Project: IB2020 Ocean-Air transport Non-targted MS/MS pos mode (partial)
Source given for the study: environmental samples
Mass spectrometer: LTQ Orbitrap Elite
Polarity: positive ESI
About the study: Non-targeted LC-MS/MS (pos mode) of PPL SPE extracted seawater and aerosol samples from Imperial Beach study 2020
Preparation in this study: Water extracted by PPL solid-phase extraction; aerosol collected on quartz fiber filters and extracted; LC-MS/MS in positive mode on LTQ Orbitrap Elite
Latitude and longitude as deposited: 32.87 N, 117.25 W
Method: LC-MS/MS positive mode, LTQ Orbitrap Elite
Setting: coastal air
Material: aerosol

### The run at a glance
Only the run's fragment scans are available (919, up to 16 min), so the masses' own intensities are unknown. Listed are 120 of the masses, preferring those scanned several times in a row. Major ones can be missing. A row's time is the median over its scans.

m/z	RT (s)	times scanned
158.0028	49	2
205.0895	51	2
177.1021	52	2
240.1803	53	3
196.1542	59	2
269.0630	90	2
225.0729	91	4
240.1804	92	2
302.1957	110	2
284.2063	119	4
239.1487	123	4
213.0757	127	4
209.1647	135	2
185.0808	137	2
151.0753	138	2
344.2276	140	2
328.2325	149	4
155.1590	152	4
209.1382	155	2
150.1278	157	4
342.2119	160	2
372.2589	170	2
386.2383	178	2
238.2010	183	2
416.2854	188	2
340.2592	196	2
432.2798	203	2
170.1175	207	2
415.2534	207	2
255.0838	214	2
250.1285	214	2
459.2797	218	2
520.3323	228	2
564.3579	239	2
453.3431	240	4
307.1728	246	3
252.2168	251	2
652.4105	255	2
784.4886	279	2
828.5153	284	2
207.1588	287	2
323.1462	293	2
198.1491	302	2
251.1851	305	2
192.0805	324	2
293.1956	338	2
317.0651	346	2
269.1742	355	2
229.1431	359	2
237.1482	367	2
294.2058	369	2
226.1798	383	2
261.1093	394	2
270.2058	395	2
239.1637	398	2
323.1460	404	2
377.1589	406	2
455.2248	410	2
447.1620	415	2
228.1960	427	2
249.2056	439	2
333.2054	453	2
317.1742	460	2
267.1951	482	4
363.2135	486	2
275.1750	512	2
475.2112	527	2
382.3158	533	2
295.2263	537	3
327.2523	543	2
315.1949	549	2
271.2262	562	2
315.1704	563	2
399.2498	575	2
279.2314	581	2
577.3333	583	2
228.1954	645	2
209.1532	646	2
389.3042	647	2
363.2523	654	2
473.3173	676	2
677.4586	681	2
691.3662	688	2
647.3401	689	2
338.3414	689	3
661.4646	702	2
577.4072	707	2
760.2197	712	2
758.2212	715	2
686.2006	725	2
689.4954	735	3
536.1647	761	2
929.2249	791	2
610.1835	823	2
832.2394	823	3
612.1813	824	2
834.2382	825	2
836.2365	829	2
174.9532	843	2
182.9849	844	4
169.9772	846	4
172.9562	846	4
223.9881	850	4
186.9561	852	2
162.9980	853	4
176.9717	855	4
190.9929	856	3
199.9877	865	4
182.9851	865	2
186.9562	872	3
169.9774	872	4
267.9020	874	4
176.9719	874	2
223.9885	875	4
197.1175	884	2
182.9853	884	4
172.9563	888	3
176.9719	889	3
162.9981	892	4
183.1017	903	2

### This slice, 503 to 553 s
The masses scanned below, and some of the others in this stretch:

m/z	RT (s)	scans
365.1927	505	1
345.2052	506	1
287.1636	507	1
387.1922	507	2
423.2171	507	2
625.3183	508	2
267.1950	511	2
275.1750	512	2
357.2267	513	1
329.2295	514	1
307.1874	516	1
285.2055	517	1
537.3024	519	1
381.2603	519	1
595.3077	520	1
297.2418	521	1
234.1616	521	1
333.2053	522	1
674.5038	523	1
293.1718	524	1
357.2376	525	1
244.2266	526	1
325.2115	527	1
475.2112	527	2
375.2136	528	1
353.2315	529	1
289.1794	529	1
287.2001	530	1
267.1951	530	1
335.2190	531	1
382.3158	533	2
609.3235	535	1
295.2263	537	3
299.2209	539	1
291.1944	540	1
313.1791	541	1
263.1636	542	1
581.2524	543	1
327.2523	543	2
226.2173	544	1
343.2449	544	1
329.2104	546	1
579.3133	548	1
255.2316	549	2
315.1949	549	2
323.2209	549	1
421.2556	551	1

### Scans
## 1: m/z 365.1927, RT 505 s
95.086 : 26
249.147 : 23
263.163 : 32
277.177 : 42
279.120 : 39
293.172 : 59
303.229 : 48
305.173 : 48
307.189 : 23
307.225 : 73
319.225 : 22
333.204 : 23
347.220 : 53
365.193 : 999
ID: Best ion formula, uncertain: C18H30NaO6+.
Peaks: 365.193 = C18H30NaO6+ (precursor) | 307.189 = C18H27O4+ | 305.173 = C18H25O4+ | 293.172 = C15H26NaO4+ loss of C3H4O2 | 279.120 = C13H20NaO5+ loss of C5H10O | 277.177 = C15H26NaO3+ loss of C3H4O3 | 263.163 = C16H23O3+ | 95.086 = C7H11+

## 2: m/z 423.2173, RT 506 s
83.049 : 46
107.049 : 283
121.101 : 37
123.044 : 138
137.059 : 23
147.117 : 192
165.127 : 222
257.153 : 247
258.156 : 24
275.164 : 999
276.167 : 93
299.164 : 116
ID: Best ion formula, uncertain: C26H31O5+.
Peaks: 299.164 = C19H23O3+ | 275.164 = C17H23O3+ | 257.153 = C17H21O2+ | 165.127 = C11H17O+ | 147.117 = C11H15+ | 123.044 = C7H7O2+ | 107.049 = C7H7O+ | 83.049 = C5H7O+

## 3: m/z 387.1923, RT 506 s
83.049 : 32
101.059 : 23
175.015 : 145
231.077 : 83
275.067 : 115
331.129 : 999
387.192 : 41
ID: Tentative formulas, best first: C19H32O6P+, score 0.53; C24H28NaO3+, score 0.09. Top candidate: [M+H]+ of C19H31O6P. Assuming C19H32O6P+: assigned product ions: 331.129 C15H24O6P+, 275.067 C11H16O6P+, 231.077 C10H16O4P+, 175.015 C6H8O4P+. Mass differences fit C4H8 to 331.129.

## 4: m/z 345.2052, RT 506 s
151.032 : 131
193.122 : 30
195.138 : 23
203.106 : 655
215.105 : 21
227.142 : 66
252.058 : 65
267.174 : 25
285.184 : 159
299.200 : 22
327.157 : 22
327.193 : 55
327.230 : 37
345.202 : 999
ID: Tentative formulas, best first: C21H29O4+, score 0.95. Top candidate: [M+H]+ of C21H28O4. Assuming C21H29O4+: peaks explained: 285.184 C19H25O2+, 227.142 C16H19O+, 203.106 C13H15O2+, 193.122 C12H17O2+. Mass differences fit C2H4O2 to 285.184.

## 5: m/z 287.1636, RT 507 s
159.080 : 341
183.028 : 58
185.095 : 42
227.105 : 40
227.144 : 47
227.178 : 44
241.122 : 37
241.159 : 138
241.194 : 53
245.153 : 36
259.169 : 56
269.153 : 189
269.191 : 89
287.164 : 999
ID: Ion formula C18H23O3+; adduct and structure open. Likely class: Prenol lipids. A better scan would help confirm this.
Peaks: 287.164 = C18H23O3+ (precursor) | 269.153 = C18H21O2+ loss of H2O | 259.169 = C17H23O2+ loss of CO | 245.153 = C16H21O2+ loss of C2H2O | 241.159 = C17H21O+ loss of CH2O2 | 241.122 = C16H17O2+ loss of C2H6O | 185.095 = C13H13O+ | 159.080 = C11H11O+

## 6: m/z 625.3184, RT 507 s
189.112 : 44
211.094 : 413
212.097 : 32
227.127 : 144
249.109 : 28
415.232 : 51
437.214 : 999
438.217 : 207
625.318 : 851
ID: Best ion formula, uncertain: C30H50NaO12+.
Peaks: 625.318 = C30H50NaO12+ (precursor) | 437.214 = C21H34NaO8+ | 415.232 = C21H35O8+ | 227.127 = C12H19O4+ | 211.094 = C9H16NaO4+ | 189.112 = C9H17O4+

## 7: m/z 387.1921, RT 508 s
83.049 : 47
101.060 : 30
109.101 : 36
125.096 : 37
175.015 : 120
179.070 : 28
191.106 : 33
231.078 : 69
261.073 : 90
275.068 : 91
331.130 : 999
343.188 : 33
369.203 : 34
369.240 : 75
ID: Tentative formulas, best first: C19H32O6P+, score 0.25. Mass differences fit C4H8 to 331.130.

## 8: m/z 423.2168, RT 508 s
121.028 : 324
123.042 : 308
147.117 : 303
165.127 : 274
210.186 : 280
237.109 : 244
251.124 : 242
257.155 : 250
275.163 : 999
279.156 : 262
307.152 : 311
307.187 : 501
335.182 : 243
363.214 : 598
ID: Low-mass fragments fit 165.127 C11H17O+, 147.117 C11H15+.

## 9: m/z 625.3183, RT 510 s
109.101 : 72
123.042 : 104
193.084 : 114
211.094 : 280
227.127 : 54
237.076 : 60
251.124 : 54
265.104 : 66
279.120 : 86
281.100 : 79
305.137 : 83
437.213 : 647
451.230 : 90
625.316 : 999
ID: Best ion formula, uncertain: C30H50NaO12+.
Peaks: 625.316 = C30H50NaO12+ (precursor) | 437.213 = C21H34NaO8+ | 305.137 = C17H21O5+ | 279.120 = C13H20NaO5+ | 265.104 = C12H18NaO5+ | 251.124 = C12H20NaO4+ | 237.076 = C12H13O5+ | 227.127 = C12H19O4+ | 211.094 = C9H16NaO4+ | 193.084 = C9H14NaO3+ | 123.042 = C5H8NaO2+ | 109.101 = C8H13+

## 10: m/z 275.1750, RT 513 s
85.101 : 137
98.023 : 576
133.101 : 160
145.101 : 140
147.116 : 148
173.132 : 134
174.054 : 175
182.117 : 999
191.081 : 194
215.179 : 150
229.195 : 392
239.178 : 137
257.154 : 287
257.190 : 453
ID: Likely formula C16H22N2O2 ([M+H]+, ion C16H23N2O2+). A better scan would help confirm this.
Peaks: 191.081 = C10H11N2O2+ loss of C6H12 | 182.117 = C10H16NO2+ loss of C6H7N | 174.054 = C10H8NO2+ | 173.132 = C13H17+ | 147.116 = C11H15+ | 145.101 = C11H13+ | 133.101 = C10H13+ | 98.023 = C4H4NO2+ | 85.101 = C6H13+

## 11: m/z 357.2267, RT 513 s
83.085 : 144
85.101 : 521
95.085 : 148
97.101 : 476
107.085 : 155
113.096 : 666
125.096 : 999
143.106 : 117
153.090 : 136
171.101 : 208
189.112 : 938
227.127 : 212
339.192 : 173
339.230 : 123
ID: Best ion formula, uncertain: C19H33O6+. This spectrum alone may not be enough to confirm it.
Peaks: 227.127 = C12H19O4+ | 189.112 = C9H17O4+ | 171.101 = C9H15O3+ | 153.090 = C9H13O2+ | 143.106 = C8H15O2+ | 125.096 = C8H13O+ | 113.096 = C7H13O+ | 107.085 = C8H11+ | 97.101 = C7H13+ | 95.085 = C7H11+ | 85.101 = C6H13+ | 83.085 = C6H11+

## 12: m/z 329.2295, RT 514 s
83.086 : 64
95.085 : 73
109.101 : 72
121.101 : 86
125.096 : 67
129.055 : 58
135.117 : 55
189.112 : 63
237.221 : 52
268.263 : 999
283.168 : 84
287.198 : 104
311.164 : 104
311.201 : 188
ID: Ion formula C16H34NaO5+; adduct and structure open. Another ion of the same compound would help confirm this.

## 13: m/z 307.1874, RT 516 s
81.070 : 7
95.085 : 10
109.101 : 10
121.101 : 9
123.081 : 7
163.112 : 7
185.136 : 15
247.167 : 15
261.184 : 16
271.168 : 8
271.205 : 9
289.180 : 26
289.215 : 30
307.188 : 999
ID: Best ion formula, uncertain: C16H28NaO4+. This spectrum alone may not be enough to confirm it.

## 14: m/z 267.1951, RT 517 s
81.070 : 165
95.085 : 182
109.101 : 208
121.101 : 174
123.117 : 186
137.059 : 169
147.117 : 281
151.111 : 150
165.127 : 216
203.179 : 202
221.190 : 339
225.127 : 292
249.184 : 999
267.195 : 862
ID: Likely formula C16H26O3 ([M+H]+, ion C16H27O3+).
Peaks: 267.195 = C16H27O3+ (precursor) | 249.184 = C16H25O2+ loss of H2O | 221.190 = C15H25O+ loss of CH2O2 | 203.179 = C15H23+ loss of CH2O2 + H2O | 165.127 = C11H17O+ | 151.111 = C10H15O+ | 147.117 = C11H15+ | 137.059 = C8H9O2+ | 123.117 = C9H15+ | 121.101 = C9H13+ | 109.101 = C8H13+ | 95.085 = C7H11+ | 81.070 = C6H9+
Structure candidates for C16H26O3 [M+H]+, most likely first: 9-(5-propylfuran-2-yl)nonanoic acid, CCCc1ccc(CCCCCCCCC(=O)O)o1 (8%) | 3,4-Dimethyl-5-propyl-2-furanheptanoic acid, CCCc1oc(CCCCCCC(=O)O)c(C)c1C (5%) | none of these (87%)

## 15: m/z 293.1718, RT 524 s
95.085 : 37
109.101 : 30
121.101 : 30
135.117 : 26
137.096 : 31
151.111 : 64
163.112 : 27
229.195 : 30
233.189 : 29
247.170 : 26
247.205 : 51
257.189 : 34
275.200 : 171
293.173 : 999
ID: Best ion formula, uncertain: C15H26NaO4+. This spectrum alone may not be enough to confirm it.
Peaks: 293.173 = C15H26NaO4+ (precursor) | 163.112 = C11H15O+ | 151.111 = C10H15O+ | 137.096 = C9H13O+ | 135.117 = C10H15+ | 121.101 = C9H13+ | 109.101 = C8H13+ | 95.085 = C7H11+

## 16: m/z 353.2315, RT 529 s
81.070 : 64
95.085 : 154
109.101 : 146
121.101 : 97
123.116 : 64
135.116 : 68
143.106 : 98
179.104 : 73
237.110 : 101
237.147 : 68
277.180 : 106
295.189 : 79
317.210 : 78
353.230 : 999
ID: Best ion formula, uncertain: C20H33O5+.
Peaks: 353.230 = C20H33O5+ (precursor) | 317.210 = C20H29O3+ loss of 2 H2O | 295.189 = C17H27O4+ loss of C3H6O | 277.180 = C17H25O3+ loss of C3H8O2 | 143.106 = C8H15O2+ | 135.116 = C10H15+ | 123.116 = C9H15+ | 121.101 = C9H13+ | 109.101 = C8H13+ | 95.085 = C7H11+ | 81.070 = C6H9+

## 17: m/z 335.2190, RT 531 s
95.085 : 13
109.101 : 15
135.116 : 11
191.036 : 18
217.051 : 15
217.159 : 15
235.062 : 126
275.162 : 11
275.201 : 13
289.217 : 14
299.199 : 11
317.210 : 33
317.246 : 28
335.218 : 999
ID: Best ion formula, uncertain: C18H32NaO4+.

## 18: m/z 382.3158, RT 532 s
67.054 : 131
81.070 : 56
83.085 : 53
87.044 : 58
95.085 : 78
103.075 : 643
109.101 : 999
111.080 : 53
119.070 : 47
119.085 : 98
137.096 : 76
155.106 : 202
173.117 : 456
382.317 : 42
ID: Low-mass fragments fit 173.117 C9H17O3+, 155.106 C9H15O2+, 137.096 C9H13O+, 119.085 C9H11+, 111.080 C7H11O+, 109.101 C8H13+, 103.075 C5H11O2+, 95.085 C7H11+, 87.044 C4H7O2+, 83.085 C6H11+, 81.070 C6H9+, 67.054 C5H7+.

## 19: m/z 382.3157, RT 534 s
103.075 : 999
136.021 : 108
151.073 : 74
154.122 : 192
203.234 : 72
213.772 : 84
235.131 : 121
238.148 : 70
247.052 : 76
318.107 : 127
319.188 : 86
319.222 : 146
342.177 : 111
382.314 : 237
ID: Best ion formula, uncertain: C19H44NO6+. Another ion of the same compound would help confirm this.
Peaks: 382.314 = C19H44NO6+ (precursor) | 154.122 = C9H16NO+ | 103.075 = C5H11O2+

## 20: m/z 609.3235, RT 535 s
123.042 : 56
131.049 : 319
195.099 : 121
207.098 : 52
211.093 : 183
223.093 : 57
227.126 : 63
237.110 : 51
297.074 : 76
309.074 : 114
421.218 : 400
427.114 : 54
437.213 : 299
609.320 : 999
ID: Not annotated.

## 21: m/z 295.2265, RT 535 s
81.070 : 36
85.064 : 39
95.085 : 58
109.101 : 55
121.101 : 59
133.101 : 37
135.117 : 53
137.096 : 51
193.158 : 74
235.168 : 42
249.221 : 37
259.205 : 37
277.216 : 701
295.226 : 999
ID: Likely formula C18H30O3 ([M+H]+, ion C18H31O3+).
Peaks: 295.226 = C18H31O3+ (precursor) | 277.216 = C18H29O2+ loss of H2O | 259.205 = C18H27O+ loss of 2 H2O | 249.221 = C17H29O+ loss of CH2O2 | 235.168 = C15H23O2+ loss of C3H8O | 193.158 = C13H21O+ | 137.096 = C9H13O+ | 135.117 = C10H15+ | 133.101 = C10H13+ | 121.101 = C9H13+ | 109.101 = C8H13+ | 95.085 = C7H11+ | 85.064 = C5H9O+ | 81.070 = C6H9+

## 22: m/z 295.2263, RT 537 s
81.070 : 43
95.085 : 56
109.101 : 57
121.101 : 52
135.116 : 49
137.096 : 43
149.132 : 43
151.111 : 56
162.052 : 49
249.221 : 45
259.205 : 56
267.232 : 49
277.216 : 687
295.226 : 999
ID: Likely formula C18H30O3 ([M+H]+, ion C18H31O3+).
Peaks: 295.226 = C18H31O3+ (precursor) | 277.216 = C18H29O2+ loss of H2O | 267.232 = C17H31O2+ loss of CO | 259.205 = C18H27O+ loss of 2 H2O | 249.221 = C17H29O+ loss of CH2O2 | 151.111 = C10H15O+ | 149.132 = C11H17+ | 137.096 = C9H13O+ | 135.116 = C10H15+ | 121.101 = C9H13+ | 109.101 = C8H13+ | 95.085 = C7H11+ | 81.070 = C6H9+

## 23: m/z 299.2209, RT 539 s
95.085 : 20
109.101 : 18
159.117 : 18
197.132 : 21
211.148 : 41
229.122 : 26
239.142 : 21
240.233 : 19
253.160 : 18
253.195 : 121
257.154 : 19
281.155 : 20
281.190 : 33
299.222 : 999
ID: Low-mass fragments fit 109.101 C8H13+, 95.085 C7H11+.

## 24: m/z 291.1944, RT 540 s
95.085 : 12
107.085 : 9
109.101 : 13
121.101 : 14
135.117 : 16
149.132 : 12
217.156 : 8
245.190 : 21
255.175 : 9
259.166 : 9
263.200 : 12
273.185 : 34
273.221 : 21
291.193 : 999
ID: Mass differences fit CO to 263.200, CH2O2 to 245.190. Low-mass fragments fit 149.132 C11H17+, 135.117 C10H15+, 121.101 C9H13+, 109.101 C8H13+, 107.085 C8H11+, 95.085 C7H11+.

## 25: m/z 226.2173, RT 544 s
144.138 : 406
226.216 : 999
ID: Likely formula C14H27NO ([M+H]+, ion C14H28NO+).
Peaks: 226.216 = C14H28NO+ (precursor) | 144.138 = C8H18NO+ loss of C6H10

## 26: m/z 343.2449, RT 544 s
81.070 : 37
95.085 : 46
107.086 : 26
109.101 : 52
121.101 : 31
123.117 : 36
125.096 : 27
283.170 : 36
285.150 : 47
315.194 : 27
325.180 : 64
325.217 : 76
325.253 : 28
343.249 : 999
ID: Low-mass fragments fit 125.096 C8H13O+, 123.117 C9H15+, 121.101 C9H13+, 109.101 C8H13+, 107.086 C8H11+, 95.085 C7H11+, 81.070 C6H9+.

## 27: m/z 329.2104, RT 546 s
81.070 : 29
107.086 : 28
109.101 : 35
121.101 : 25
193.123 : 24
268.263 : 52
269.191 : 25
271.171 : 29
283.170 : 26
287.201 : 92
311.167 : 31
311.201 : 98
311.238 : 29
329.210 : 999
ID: Ion formula C21H29O3+; adduct and structure open.
Peaks: 329.210 = C21H29O3+ (precursor) | 287.201 = C19H27O2+ loss of C2H2O | 283.170 = C19H23O2+ loss of C2H6O | 193.123 = C12H17O2+ | 121.101 = C9H13+ | 109.101 = C8H13+ | 107.086 = C8H11+ | 81.070 = C6H9+
Structure candidates for C21H28O3 [M+H]+, most likely first: CC(=O)C1=CCC2C3CCC4CC(=O)CCC4(C)C3C(=O)CC12C (14%) | 6-Ketoprogesterone, CC(=O)C1CCC2C3CC(=O)C4=CC(=O)CCC4(C)C3CCC12C (4%) | none of these (82%)

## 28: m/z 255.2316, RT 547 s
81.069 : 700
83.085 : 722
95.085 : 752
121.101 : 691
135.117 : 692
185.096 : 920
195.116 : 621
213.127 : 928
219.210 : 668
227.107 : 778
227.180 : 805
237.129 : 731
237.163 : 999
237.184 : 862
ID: Best ion formula, uncertain: C16H31O2+.

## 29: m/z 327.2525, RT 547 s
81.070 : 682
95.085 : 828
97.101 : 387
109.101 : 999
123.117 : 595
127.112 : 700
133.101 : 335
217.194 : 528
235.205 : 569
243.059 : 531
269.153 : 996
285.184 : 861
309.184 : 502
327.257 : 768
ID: Likely the lipid MG 16:2 (C19H34O4, [M+H]+).
Peaks: 235.205 = C16H27O+ loss of C3H8O3 | 217.194 = C16H25+ | 133.101 = C10H13+ | 127.112 = C8H15O+ | 123.117 = C9H15+ | 109.101 = C8H13+ | 97.101 = C7H13+ | 95.085 = C7H11+ | 81.070 = C6H9+

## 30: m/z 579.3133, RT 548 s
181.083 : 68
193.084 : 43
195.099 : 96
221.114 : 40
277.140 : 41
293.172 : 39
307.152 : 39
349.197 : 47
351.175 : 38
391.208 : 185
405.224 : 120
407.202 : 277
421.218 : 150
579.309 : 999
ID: Not annotated.

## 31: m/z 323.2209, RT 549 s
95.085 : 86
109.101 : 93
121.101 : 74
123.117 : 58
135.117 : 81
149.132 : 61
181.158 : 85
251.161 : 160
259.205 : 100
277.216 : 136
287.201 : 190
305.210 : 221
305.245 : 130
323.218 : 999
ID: Mass differences fit H2O to 305.210, 2 H2O to 287.201, CH2O2 to 277.216, CH2O2 + H2O to 259.205. Low-mass fragments fit 135.117 C10H15+, 123.117 C9H15+, 121.101 C9H13+, 109.101 C8H13+, 95.085 C7H11+.

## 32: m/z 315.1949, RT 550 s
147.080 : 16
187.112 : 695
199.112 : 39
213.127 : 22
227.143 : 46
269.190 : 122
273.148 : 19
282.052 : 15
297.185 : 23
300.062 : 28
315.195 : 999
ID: [M+H]+ of 1,4a-dimethyl-9-oxo-7-propan-2-yl-3,4,10,10a-tetrahydro-2H-phenanthrene-1-carboxylic acid (C20H26O3); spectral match. CC(C)c1ccc2c(c1)C(=O)CC1C(C)(C(=O)O)CCCC21C. (Prenol lipids).
Peaks: 315.195 = C20H27O3+ (precursor) | 273.148 = C17H21O3+ loss of C3H6 | 269.190 = C19H25O+ loss of CH2O2 | 227.143 = C16H19O+ loss of C4H8O2 | 213.127 = C15H17O+ | 199.112 = C14H15O+ | 187.112 = C13H15O+ | 147.080 = C10H11O+

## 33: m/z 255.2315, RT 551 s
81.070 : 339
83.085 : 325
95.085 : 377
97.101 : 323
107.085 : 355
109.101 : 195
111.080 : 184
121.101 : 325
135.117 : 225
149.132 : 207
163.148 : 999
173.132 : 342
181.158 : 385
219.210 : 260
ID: Ion formula C16H31O2+; adduct and structure open.
Peaks: 219.210 = C16H27+ loss of 2 H2O | 181.158 = C12H21O+ loss of C4H10O | 135.117 = C10H15+ | 121.101 = C9H13+ | 111.080 = C7H11O+ | 109.101 = C8H13+ | 107.085 = C8H11+ | 97.101 = C7H13+ | 95.085 = C7H11+ | 83.085 = C6H11+ | 81.070 = C6H9+

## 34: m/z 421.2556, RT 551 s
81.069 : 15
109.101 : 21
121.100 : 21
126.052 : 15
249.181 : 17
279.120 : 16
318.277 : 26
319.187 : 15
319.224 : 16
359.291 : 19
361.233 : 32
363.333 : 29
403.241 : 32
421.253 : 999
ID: Best ion formula, uncertain: C22H38NaO6+.
Peaks: 421.253 = C22H38NaO6+ (precursor) | 319.224 = C18H32NaO3+ | 319.187 = C17H28NaO4+ | 279.120 = C13H20NaO5+ | 249.181 = C14H26NaO2+ | 121.100 = C9H13+ | 109.101 = C8H13+ | 81.069 = C6H9+

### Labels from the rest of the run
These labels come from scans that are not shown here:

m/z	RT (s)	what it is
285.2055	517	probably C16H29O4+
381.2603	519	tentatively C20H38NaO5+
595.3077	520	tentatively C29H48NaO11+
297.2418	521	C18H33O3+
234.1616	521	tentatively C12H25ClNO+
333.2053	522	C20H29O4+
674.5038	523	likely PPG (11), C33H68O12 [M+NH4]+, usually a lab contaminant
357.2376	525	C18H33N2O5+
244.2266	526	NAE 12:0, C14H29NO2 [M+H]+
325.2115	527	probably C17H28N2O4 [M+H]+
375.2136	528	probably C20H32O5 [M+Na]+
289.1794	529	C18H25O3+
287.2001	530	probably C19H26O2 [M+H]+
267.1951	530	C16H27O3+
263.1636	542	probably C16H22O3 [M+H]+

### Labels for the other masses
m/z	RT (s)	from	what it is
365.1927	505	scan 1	tentatively C18H30NaO6+
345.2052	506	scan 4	unknown
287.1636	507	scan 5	probably C18H23O3+
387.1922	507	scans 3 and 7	unknown
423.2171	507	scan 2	tentatively C26H31O5+
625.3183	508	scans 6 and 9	tentatively C30H50NaO12+
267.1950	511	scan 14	probably C16H26O3 [M+H]+
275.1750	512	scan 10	probably C16H22N2O2 [M+H]+
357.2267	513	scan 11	tentatively C19H33O6+
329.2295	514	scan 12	probably C16H34NaO5+
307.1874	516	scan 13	tentatively C16H28NaO4+
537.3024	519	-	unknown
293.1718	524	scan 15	tentatively C15H26NaO4+
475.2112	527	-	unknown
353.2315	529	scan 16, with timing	probably [M+H]+ of the molecule that gives 375.2136 (C20H32O5)
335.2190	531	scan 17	tentatively C18H32NaO4+
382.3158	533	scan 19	tentatively C19H44NO6+
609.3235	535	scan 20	unknown
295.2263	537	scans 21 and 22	probably C18H30O3 [M+H]+
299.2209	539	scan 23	unknown
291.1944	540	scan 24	unknown
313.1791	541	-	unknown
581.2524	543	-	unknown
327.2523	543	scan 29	likely MG 16:2, C19H34O4 [M+H]+
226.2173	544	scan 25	probably C14H27NO [M+H]+
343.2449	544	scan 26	unknown
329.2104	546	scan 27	C21H29O3+
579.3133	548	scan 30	unknown
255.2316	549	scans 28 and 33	tentatively C16H31O2+
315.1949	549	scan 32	putatively 1,4a-dimethyl-9-oxo-7-propan-2-yl-3,4,10,10a-tetrahydro-2H-phenanthrene-1-carboxylic acid, C20H26O3 [M+H]+
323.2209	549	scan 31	unknown
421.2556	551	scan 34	tentatively C22H38NaO6+

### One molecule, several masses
- At 528 s, 2 masses probably come from one molecule, C20H32O5: 375.2136 [M+Na]+ and 353.2315 [M+H]+.